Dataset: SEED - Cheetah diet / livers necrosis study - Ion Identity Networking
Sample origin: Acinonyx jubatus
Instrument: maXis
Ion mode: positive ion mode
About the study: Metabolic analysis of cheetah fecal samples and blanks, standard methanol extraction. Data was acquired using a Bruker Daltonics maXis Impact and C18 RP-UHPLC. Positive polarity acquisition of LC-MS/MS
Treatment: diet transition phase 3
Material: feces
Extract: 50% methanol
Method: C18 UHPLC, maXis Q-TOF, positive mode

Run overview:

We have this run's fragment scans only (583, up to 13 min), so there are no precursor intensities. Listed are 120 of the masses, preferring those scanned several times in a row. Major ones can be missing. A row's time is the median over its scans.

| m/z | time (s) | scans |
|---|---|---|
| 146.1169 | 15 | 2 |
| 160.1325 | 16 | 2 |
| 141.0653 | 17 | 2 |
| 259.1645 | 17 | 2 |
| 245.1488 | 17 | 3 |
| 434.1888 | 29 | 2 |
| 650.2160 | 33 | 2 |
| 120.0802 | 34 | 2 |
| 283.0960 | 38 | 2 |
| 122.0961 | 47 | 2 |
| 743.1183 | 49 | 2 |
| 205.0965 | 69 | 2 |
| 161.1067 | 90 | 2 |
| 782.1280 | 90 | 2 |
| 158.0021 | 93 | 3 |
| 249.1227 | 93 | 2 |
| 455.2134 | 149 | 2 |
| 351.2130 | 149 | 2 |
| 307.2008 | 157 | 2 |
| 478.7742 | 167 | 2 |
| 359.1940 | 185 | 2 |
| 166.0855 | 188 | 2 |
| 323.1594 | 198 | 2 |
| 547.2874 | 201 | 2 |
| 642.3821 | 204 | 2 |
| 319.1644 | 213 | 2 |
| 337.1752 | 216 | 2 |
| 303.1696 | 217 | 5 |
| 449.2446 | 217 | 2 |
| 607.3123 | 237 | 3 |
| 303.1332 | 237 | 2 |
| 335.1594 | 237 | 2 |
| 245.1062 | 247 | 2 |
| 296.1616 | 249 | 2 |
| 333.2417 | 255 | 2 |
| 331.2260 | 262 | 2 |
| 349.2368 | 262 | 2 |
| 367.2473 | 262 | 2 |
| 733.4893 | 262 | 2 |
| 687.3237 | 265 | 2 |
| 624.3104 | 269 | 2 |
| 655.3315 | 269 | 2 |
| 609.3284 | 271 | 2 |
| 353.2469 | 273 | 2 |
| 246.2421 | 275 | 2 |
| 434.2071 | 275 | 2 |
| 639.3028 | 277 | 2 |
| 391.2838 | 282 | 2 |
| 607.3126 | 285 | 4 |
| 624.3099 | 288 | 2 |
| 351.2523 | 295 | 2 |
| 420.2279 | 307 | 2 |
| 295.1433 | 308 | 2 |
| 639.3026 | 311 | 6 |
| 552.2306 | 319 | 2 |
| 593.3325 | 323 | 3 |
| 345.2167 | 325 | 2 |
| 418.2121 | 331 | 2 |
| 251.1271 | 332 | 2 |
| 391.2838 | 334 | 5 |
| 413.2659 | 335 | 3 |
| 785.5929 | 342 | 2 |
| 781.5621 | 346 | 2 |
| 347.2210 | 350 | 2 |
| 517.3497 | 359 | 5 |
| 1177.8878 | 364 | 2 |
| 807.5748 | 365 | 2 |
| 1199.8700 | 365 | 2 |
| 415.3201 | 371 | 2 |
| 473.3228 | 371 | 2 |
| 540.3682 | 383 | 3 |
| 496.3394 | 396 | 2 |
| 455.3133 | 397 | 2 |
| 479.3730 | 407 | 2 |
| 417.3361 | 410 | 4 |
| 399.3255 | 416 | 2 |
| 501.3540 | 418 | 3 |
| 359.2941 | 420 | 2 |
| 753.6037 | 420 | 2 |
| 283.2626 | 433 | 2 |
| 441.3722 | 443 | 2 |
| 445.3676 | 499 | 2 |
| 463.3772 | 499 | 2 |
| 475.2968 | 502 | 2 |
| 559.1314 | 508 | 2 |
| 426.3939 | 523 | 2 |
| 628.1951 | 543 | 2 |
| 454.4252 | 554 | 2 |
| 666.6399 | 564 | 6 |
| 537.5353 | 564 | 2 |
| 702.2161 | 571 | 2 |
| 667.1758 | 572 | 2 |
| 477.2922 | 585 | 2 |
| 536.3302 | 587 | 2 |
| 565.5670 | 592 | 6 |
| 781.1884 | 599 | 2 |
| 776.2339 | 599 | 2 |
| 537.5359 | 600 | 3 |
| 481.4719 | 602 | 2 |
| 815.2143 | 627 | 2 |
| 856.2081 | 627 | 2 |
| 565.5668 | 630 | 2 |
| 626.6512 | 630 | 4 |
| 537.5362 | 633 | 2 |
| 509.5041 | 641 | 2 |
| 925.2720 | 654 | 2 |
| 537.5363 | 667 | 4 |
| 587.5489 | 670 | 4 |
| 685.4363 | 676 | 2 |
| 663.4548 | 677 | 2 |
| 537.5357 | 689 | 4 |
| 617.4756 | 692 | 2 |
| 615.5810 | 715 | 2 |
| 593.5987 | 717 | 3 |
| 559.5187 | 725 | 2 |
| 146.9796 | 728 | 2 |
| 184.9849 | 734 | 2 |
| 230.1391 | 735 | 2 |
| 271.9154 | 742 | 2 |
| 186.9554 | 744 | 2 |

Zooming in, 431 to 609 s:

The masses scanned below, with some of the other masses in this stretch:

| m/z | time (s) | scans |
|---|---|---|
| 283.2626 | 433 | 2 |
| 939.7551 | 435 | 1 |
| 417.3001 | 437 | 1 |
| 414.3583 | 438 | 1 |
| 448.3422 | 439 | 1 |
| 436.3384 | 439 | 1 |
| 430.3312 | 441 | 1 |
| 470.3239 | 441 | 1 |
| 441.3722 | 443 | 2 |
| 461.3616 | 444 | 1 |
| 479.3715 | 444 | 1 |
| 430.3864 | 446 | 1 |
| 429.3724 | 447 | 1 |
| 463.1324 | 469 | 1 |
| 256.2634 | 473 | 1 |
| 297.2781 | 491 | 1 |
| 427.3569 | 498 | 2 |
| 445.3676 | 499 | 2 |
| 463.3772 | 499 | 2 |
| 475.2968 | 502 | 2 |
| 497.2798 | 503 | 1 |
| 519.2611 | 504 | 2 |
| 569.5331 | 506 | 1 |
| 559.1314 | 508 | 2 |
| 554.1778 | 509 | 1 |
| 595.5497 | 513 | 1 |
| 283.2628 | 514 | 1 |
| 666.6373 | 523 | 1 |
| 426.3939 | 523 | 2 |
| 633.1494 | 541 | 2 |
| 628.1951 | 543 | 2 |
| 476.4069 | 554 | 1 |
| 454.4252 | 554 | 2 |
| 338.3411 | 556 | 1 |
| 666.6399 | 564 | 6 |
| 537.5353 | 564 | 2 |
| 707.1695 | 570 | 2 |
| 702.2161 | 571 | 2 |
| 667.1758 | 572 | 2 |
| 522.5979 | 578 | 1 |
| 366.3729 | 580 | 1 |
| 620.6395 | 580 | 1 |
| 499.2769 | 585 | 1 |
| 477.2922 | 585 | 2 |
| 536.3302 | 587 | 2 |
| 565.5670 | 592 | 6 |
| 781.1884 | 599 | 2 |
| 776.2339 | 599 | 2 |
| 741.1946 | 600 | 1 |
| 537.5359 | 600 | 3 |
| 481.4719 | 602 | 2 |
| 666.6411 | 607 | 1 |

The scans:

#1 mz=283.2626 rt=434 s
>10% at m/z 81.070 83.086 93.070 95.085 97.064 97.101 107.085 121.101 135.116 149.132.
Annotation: The ion is C18H35O2+.
Peaks:
  m/z 149.132 C11H17+
  m/z 135.116 C10H15+
  m/z 121.101 C9H13+
  m/z 107.085 C8H11+
  m/z 97.101 C7H13+ (C11H22O2 lost)
  m/z 97.064 C6H9O+ (C12H26O lost)
  m/z 95.085 C7H11+ (C11H24O2 lost)
  m/z 93.070 C7H9+
  m/z 83.086 C6H11+
  m/z 81.070 C6H9+

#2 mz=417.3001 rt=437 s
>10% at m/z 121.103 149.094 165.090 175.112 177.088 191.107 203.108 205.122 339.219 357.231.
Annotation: No confident formula. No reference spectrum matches.

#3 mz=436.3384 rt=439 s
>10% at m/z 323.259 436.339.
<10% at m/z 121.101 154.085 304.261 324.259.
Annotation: The ion is C24H47NNaO4+. Another ion of the same compound would help confirm this.

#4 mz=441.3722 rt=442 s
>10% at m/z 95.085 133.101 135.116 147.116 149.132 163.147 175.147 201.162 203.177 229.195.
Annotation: The ion is C30H49O2+. Likely class: Prenol lipids.
Peaks:
  m/z 201.162 C15H21+
  m/z 175.147 C13H19+
  m/z 163.147 C12H19+
  m/z 149.132 C11H17+
  m/z 147.116 C11H15+
  m/z 135.116 C10H15+
  m/z 133.101 C10H13+
  m/z 95.085 C7H11+

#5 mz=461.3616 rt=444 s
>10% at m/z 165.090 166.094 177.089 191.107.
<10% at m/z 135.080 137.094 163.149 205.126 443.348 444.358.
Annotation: C29H49O4+; most likely C29H48O4 as [M+H]+. No structure assigned. This scan alone may not settle the call.
Peaks:
  m/z 443.348 C29H47O3+ (H2O lost)
  m/z 165.090 C10H13O2+
  m/z 135.080 C9H11O+

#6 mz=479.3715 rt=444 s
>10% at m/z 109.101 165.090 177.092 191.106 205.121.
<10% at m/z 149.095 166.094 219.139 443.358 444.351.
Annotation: C29H51O5+; most likely C29H50O5 as [M+H]+. No structure assigned. Likely class: Prenol lipids. This scan alone may not settle the call.
Ranked candidates for C29H50O5 [M+H]+:
  Cc1c(C)c2c(c(C)c1O)CCC(C)(CCCC(C)CCCC(C)(O)CCC(O)C(C)(C)O)O2 (0.26)
  Cc1c(C)c2c(c(C)c1O)CCC(C)(CCCC(CO)CCCC(CO)CCCC(C)CO)O2 (0.08)
  CCC(O)C(O)CCC(C)(O)CCCC(C)CCCC1(C)CCc2c(C)c(O)c(C)c(C)c2O1 (0.07)
  other (0.59)
Peaks:
  m/z 205.121 C13H17O2+
  m/z 191.106 C12H15O2+
  m/z 165.090 C10H13O2+
  m/z 149.095 C10H13O+
  m/z 109.101 C8H13+

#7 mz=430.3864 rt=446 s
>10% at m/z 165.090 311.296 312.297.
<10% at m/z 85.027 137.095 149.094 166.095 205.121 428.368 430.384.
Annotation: The ion is C25H52NO4+. This scan alone may not settle the call.
Peaks:
  m/z 430.384 precursor
  m/z 165.090 C10H13O2+
  m/z 137.095 C9H13O+
  m/z 85.027 C4H5O2+

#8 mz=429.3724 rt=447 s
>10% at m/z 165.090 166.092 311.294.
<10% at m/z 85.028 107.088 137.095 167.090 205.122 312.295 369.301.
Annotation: C29H49O2+; most likely C29H48O2 as [M+H]+. No structure assigned. This scan alone may not settle the call.
Ranked candidates for C29H48O2 [M+H]+:
  Cc1c(C)c2c(c(C)c1O)CCC(C)(C=CCC(C)CCCC(C)CCCC(C)C)O2 (0.17)
  Cc1c(C)c2c(c(C)c1O)CCC(C)(CCCC(C)CCCC(C)CCC1CC1C)O2 (0.05)
  C=C(C)C(CCC(C)CCCC(C)C)CCC1(C)CCc2c(C)c(O)c(C)c(C)c2O1 (0.04)
  CCCCCCCCCCCCCC=CCC1(C)CCc2c(C)c(O)c(C)c(C)c2O1 (0.03)
  other (0.71)
Peaks:
  m/z 311.294 C20H39O2+ (C9H10 lost)
  m/z 165.090 C10H13O2+
  m/z 137.095 C9H13O+
  m/z 85.028 C4H5O2+

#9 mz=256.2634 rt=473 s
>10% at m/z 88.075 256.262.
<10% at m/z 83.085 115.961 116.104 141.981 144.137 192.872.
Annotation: Tentatively Palmitamide, CCCCCCCCCCCCCCCC(N)=O or a related isomer (C16H33NO, [M+H]+).

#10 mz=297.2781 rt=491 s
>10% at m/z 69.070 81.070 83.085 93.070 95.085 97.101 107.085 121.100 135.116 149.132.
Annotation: C19H37O2+; most likely C19H36O2 as [M+H]+. No structure assigned.
Peaks:
  m/z 149.132 C11H17+
  m/z 135.116 C10H15+
  m/z 121.100 C9H13+
  m/z 107.085 C8H11+
  m/z 97.101 C7H13+
  m/z 95.085 C7H11+
  m/z 93.070 C7H9+
  m/z 83.085 C6H11+
  m/z 81.070 C6H9+
  m/z 69.070 C5H9+

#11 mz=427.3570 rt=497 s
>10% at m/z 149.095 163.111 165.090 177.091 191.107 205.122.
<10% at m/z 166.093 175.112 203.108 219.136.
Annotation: The ion is C29H47O2+. Likely class: Prenol lipids.
Ranked candidates for C29H46O2 [M+H]+:
  CC(C)=CCCC(C)=CCCC(C)CCCC1(C)CCc2c(C)c(O)c(C)c(C)c2O1 (0.48)
  other (0.52)
Peaks:
  m/z 205.122 C13H17O2+
  m/z 177.091 C11H13O2+
  m/z 175.112 C12H15O+
  m/z 165.090 C10H13O2+
  m/z 163.111 C11H15O+
  m/z 149.095 C10H13O+

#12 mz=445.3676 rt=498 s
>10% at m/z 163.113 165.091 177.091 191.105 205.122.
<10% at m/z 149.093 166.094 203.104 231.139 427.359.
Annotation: The ion is C29H49O3+. This scan alone may not settle the call.
Peaks:
  m/z 205.122 C13H17O2+
  m/z 191.105 C12H15O2+
  m/z 177.091 C11H13O2+
  m/z 165.091 C10H13O2+

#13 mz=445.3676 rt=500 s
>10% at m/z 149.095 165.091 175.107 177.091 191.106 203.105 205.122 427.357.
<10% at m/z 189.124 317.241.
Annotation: The ion is C29H49O3+.
Peaks:
  m/z 427.357 C29H47O2+ (H2O lost)
  m/z 205.122 C13H17O2+
  m/z 191.106 C12H15O2+
  m/z 177.091 C11H13O2+
  m/z 165.091 C10H13O2+
  m/z 149.095 C10H13O+

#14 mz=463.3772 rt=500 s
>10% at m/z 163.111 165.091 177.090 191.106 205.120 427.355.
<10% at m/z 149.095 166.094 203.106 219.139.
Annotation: C29H51O4+; most likely C29H50O4 as [M+H]+. No structure assigned. Likely class: Prenol lipids.
Ranked candidates for C29H50O4 [M+H]+:
  Cc1c(C)c2c(c(C)c1O)CCC(C)(CCCC(C)CCCC(C)(O)CCCC(C)(C)O)O2 (0.22)
  Cc1c(C)c2c(c(C)c1O)CCC(C)(CCCC(C)CC(O)CC(C)CCCC(C)(C)O)O2 (0.05)
  CC1=C(C)C(=O)C(CCC(C)(O)CCCC(C)CCCC(C)CCCC(C)CO)=C(C)C1=O (0.04)
  other (0.69)
Peaks:
  m/z 427.355 C29H47O2+ (2 H2O lost)
  m/z 205.120 C13H17O2+
  m/z 203.106 C13H15O2+
  m/z 191.106 C12H15O2+
  m/z 177.090 C11H13O2+
  m/z 165.091 C10H13O2+
  m/z 163.111 C11H15O+
  m/z 149.095 C10H13O+

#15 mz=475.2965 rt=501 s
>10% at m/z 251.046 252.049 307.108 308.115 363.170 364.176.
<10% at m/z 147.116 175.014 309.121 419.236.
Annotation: C28H44O4P+; most likely C28H43O4P as [M+H]+. No structure assigned.
Peaks:
  m/z 363.170 C20H28O4P+ (C8H16 lost)
  m/z 308.115 C16H21O4P+•
  m/z 307.108 C16H20O4P+ (C12H24 lost)
  m/z 251.046 C12H12O4P+
  m/z 175.014 C6H8O4P+

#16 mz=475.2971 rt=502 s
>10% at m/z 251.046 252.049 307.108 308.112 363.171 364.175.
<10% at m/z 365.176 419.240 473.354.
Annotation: C28H44O4P+; most likely C28H43O4P as [M+H]+. No structure assigned. Likely class: Organic phosphoric acids and derivatives.
Peaks:
  m/z 363.171 C20H28O4P+ (C8H16 lost)
  m/z 307.108 C16H20O4P+ (C12H24 lost)
  m/z 251.046 C12H12O4P+

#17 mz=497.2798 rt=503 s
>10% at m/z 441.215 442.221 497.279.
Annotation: Elutes with scan 15, and the two masses fit one molecule, C28H43O4P, as [M+H]+ there and [M+Na]+ here. The ion is then C28H43NaO4P+.
Peaks:
  m/z 497.279 precursor
  m/z 442.221 C24H36NaO4P+•
  m/z 441.215 C24H35NaO4P+ (C4H8 lost)

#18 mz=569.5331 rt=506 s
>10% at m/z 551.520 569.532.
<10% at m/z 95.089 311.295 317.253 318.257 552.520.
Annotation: Reads as inorganic or metal-containing ion. This scan alone may not settle the call.

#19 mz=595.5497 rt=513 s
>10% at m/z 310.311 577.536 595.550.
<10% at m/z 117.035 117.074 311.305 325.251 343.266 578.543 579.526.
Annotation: Mass differences fit H2O to 577.536. Tentative formulas, best first: C35H71N4O3+ 0.25. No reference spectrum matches.

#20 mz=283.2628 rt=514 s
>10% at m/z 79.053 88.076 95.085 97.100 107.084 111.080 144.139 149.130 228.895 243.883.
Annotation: Tentative composition C18H35O2+. Some main peaks are unassigned, so the spectrum may be mixed.

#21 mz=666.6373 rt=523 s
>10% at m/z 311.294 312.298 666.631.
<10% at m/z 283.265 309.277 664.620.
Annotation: Tentative composition C42H84NO4+.
Peaks:
  m/z 666.631 precursor
  m/z 311.294 C20H39O2+
  m/z 309.277 C20H37O2+

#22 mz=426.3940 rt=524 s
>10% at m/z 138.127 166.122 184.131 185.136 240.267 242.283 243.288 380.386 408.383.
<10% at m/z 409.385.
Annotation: C26H52NO3+; most likely C26H51NO3 as [M+H]+. No structure assigned. Likely class: Fatty Acyls.
Ranked candidates for C26H51NO3 [M+H]+:
  CCCCCCCCCCCCCCCCNC(=O)CCCCCCCCC(=O)O (in silico) (0.18)
  other (0.82)
Peaks:
  m/z 408.383 C26H50NO2+ (H2O lost)
  m/z 380.386 C25H50NO+ (CH2O2 lost)
  m/z 242.283 C16H36N+ (C10H16O3 lost)
  m/z 240.267 C16H34N+ (C10H18O3 lost)
  m/z 166.122 C10H16NO+
  m/z 138.127 C9H16N+

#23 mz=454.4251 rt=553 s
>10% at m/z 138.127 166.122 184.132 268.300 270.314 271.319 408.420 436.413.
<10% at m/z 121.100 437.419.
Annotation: Tentatively 10-(octadecylamino)-10-oxodecanoic acid, CCCCCCCCCCCCCCCCCCNC(=O)CCCCCCCCC(=O)O or a related isomer (C28H55NO3, [M+H]+).
Peaks:
  m/z 436.413 C28H54NO2+ (H2O lost)
  m/z 408.420 C27H54NO+ (CH2O2 lost)
  m/z 270.314 C18H40N+ (C10H16O3 lost)
  m/z 268.300 C18H38N+ (C10H18O3 lost)
  m/z 184.132 C10H18NO2+
  m/z 166.122 C10H16NO+
  m/z 138.127 C9H16N+
  m/z 121.100 C9H13+

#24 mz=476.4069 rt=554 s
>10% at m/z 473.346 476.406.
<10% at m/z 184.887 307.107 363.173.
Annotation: Elutes with scan 23, and the two masses fit one molecule, C28H55NO3, as [M+H]+ there and [M+Na]+ here. The ion is then C28H55NNaO3+.

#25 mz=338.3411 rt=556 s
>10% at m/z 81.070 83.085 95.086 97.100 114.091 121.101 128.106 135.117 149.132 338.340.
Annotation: C22H44NO+; most likely C22H43NO as [M+H]+. No structure assigned.
Peaks:
  m/z 338.340 precursor
  m/z 149.132 C11H17+
  m/z 135.117 C10H15+
  m/z 128.106 C7H14NO+
  m/z 121.101 C9H13+
  m/z 114.091 C6H12NO+
  m/z 97.100 C7H13+
  m/z 95.086 C7H11+
  m/z 83.085 C6H11+
  m/z 81.070 C6H9+

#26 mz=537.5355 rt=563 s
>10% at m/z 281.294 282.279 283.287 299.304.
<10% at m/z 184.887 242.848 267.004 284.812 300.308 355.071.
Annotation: Tentatively N-[2-(hexadecanoylamino)ethyl]hexadecanamide, CCCCCCCCCCCCCCCC(=O)NCCNC(=O)CCCCCCCCCCCCCCC or a related isomer (C34H68N2O2, [M+H]+).
Peaks:
  m/z 299.304 C18H39N2O+
  m/z 282.279 C18H36NO+
  m/z 281.294 C18H37N2+

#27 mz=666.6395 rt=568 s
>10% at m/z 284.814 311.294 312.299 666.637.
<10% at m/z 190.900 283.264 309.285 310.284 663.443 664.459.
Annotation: Reads as siloxane background ion. This scan alone may not settle the call.

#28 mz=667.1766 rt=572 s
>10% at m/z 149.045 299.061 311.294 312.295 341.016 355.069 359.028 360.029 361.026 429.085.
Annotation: Reads as siloxane background ion.

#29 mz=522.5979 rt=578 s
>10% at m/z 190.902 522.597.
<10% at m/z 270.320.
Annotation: Tentative composition C36H76N+. This scan alone may not settle the call.

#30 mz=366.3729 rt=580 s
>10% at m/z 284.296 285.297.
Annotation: The ion is C24H48NO+. This scan alone may not settle the call.

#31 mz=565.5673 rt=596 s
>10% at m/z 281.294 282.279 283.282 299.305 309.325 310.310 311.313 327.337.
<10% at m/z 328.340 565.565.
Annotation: Likely N-[2-(hexadecanoylamino)ethyl]octadecanamide, CCCCCCCCCCCCCCCCCC(=O)NCCNC(=O)CCCCCCCCCCCCCCC or a close isomer (C36H72N2O2, [M+H]+).
Peaks:
  m/z 565.565 precursor
  m/z 327.337 C20H43N2O+
  m/z 310.310 C20H40NO+
  m/z 309.325 C20H41N2+
  m/z 299.305 C18H39N2O+
  m/z 282.279 C18H36NO+
  m/z 281.294 C18H37N2+

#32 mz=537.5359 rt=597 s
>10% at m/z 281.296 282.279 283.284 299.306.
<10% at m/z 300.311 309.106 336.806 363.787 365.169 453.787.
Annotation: Tentatively N-[2-(hexadecanoylamino)ethyl]hexadecanamide, CCCCCCCCCCCCCCCC(=O)NCCNC(=O)CCCCCCCCCCCCCCC or a related isomer (C34H68N2O2, [M+H]+). Likely class: Fatty Acyls. This scan alone may not settle the call.
Peaks:
  m/z 299.306 C18H39N2O+
  m/z 282.279 C18H36NO+

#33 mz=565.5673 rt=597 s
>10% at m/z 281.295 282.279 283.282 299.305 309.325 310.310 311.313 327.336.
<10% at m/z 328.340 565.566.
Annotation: Likely N-[2-(hexadecanoylamino)ethyl]octadecanamide, CCCCCCCCCCCCCCCCCC(=O)NCCNC(=O)CCCCCCCCCCCCCCC or a close isomer (C36H72N2O2, [M+H]+). Likely class: Fatty Acyls.
Peaks:
  m/z 565.566 precursor
  m/z 327.336 C20H43N2O+
  m/z 310.310 C20H40NO+
  m/z 309.325 C20H41N2+
  m/z 299.305 C18H39N2O+
  m/z 282.279 C18H36NO+
  m/z 281.295 C18H37N2+

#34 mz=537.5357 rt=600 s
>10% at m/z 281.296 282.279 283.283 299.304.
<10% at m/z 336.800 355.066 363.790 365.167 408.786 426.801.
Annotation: Tentatively N-[2-(hexadecanoylamino)ethyl]hexadecanamide, CCCCCCCCCCCCCCCC(=O)NCCNC(=O)CCCCCCCCCCCCCCC or a related isomer (C34H68N2O2, [M+H]+). This scan alone may not settle the call.
Peaks:
  m/z 299.304 C18H39N2O+
  m/z 282.279 C18H36NO+

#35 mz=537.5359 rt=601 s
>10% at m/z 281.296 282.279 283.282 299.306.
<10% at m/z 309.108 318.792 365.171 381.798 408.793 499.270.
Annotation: Tentatively N-[2-(hexadecanoylamino)ethyl]hexadecanamide, CCCCCCCCCCCCCCCC(=O)NCCNC(=O)CCCCCCCCCCCCCCC or a related isomer (C34H68N2O2, [M+H]+). This scan alone may not settle the call.
Peaks:
  m/z 299.306 C18H39N2O+
  m/z 282.279 C18H36NO+

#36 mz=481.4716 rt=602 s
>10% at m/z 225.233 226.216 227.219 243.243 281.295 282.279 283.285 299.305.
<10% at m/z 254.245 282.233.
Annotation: C30H61N2O2+; most likely C30H60N2O2 as [M+H]+. No structure assigned.
Ranked candidates for C30H60N2O2 [M+H]+:
  CCCCCCCCCCCCCCCC(=O)NCCNC(=O)CCCCCCCCCCC (in silico) (0.18)
  other (0.82)
Peaks:
  m/z 299.305 C18H39N2O+ (C12H22O lost)
  m/z 282.279 C18H36NO+ (C12H25NO lost)
  m/z 281.295 C18H37N2+
  m/z 243.243 C14H31N2O+
  m/z 226.216 C14H28NO+
  m/z 225.233 C14H29N2+

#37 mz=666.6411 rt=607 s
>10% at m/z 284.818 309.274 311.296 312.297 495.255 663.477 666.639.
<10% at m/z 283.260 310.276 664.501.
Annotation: Tentative composition C42H84NO4+. This scan alone may not settle the call.

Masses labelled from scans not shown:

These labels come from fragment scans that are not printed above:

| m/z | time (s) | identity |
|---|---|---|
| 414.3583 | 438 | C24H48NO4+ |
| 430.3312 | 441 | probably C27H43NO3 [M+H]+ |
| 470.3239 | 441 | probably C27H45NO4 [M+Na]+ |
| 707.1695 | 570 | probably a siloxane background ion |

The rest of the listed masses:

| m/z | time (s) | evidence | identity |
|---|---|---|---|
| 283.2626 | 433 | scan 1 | C18H35O2+ |
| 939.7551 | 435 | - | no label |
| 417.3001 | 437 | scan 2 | no label |
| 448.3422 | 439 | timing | probably [M+H]+ of the molecule that gives 470.3239 (C27H45NO4) |
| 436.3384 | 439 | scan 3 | probably C24H47NNaO4+ |
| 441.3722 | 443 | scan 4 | C30H49O2+ |
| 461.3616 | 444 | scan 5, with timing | probably [M+H-H2O]+ of the molecule that gives 479.3715 (C29H50O5) |
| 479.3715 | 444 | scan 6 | probably C29H50O5 [M+H]+ |
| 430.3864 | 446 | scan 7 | probably C25H52NO4+ |
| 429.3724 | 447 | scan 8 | probably C29H48O2 [M+H]+ |
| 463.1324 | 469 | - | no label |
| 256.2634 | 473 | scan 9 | tentatively Palmitamide or an isomer, C16H33NO [M+H]+, usually a lab contaminant |
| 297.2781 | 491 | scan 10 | probably C19H36O2 [M+H]+ |
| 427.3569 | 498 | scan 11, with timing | probably [M+H-2H2O]+ of the molecule that gives 463.3772 (C29H50O4) |
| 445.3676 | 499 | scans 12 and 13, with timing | probably [M+H-H2O]+ of the molecule that gives 463.3772 (C29H50O4) |
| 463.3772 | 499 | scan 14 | probably C29H50O4 [M+H]+ |
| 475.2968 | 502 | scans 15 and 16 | probably C28H43O4P [M+H]+ |
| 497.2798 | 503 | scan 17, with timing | probably [M+Na]+ of the molecule that gives 475.2968 (C28H43O4P) |
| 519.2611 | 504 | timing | probably [M+2Na-H]+ of the molecule that gives 475.2968 (C28H43O4P) |
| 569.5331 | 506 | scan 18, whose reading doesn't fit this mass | no label |
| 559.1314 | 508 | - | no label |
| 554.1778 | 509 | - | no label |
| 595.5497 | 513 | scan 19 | no label |
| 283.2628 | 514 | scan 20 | tentatively C18H35O2+ (the spectrum may be mixed) |
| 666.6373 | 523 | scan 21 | tentatively C42H84NO4+ |
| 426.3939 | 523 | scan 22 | probably C26H51NO3 [M+H]+ |
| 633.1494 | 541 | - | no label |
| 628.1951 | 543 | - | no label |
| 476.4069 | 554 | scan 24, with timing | probably [M+Na]+ of the molecule that gives 454.4252 (tentatively 10-(octadecylamino)-10-oxodecanoic acid or an isomer), usually a lab contaminant |
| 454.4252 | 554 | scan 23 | tentatively 10-(octadecylamino)-10-oxodecanoic acid or an isomer, C28H55NO3 [M+H]+, usually a lab contaminant |
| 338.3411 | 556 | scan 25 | probably C22H43NO [M+H]+ |
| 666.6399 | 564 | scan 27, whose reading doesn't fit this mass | no label |
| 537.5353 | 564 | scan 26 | tentatively N-[2-(hexadecanoylamino)ethyl]hexadecanamide or an isomer, C34H68N2O2 [M+H]+, usually a lab contaminant |
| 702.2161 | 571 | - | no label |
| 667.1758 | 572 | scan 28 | probably a siloxane background ion |
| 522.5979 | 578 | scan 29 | tentatively C36H76N+ |
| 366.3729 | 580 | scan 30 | probably C24H48NO+ |
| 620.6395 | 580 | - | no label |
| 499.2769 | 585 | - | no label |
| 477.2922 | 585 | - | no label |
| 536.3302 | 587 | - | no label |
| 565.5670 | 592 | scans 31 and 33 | likely N-[2-(hexadecanoylamino)ethyl]octadecanamide or an isomer, C36H72N2O2 [M+H]+, usually a lab contaminant |
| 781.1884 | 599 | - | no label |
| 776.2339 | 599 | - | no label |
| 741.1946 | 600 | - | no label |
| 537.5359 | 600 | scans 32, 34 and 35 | tentatively N-[2-(hexadecanoylamino)ethyl]hexadecanamide or an isomer, C34H68N2O2 [M+H]+, usually a lab contaminant |
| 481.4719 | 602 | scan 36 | probably C30H60N2O2 [M+H]+ |
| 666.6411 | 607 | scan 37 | tentatively C42H84NO4+ |

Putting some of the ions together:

- At 441 s, 2 masses probably come from one molecule, C27H45NO4: 470.3239 [M+Na]+ and 448.3422 [M+H]+.
- At 444 s, 2 masses probably come from one molecule, C29H50O5: 479.3715 [M+H]+ and 461.3616 [M+H-H2O]+.
- At 499 s, 3 masses probably come from one molecule, C29H50O4: 463.3772 [M+H]+, 445.3676 [M+H-H2O]+ and 427.3569 [M+H-2H2O]+.
- At 502 s, 3 masses probably come from one molecule, C28H43O4P: 475.2968 [M+H]+, 497.2798 [M+Na]+ and 519.2611 [M+2Na-H]+.
- At 554 s, 2 masses probably come from one molecule, tentatively 10-(octadecylamino)-10-oxodecanoic acid or an isomer (C28H55NO3), usually a lab contaminant: 454.4252 [M+H]+ and 476.4069 [M+Na]+.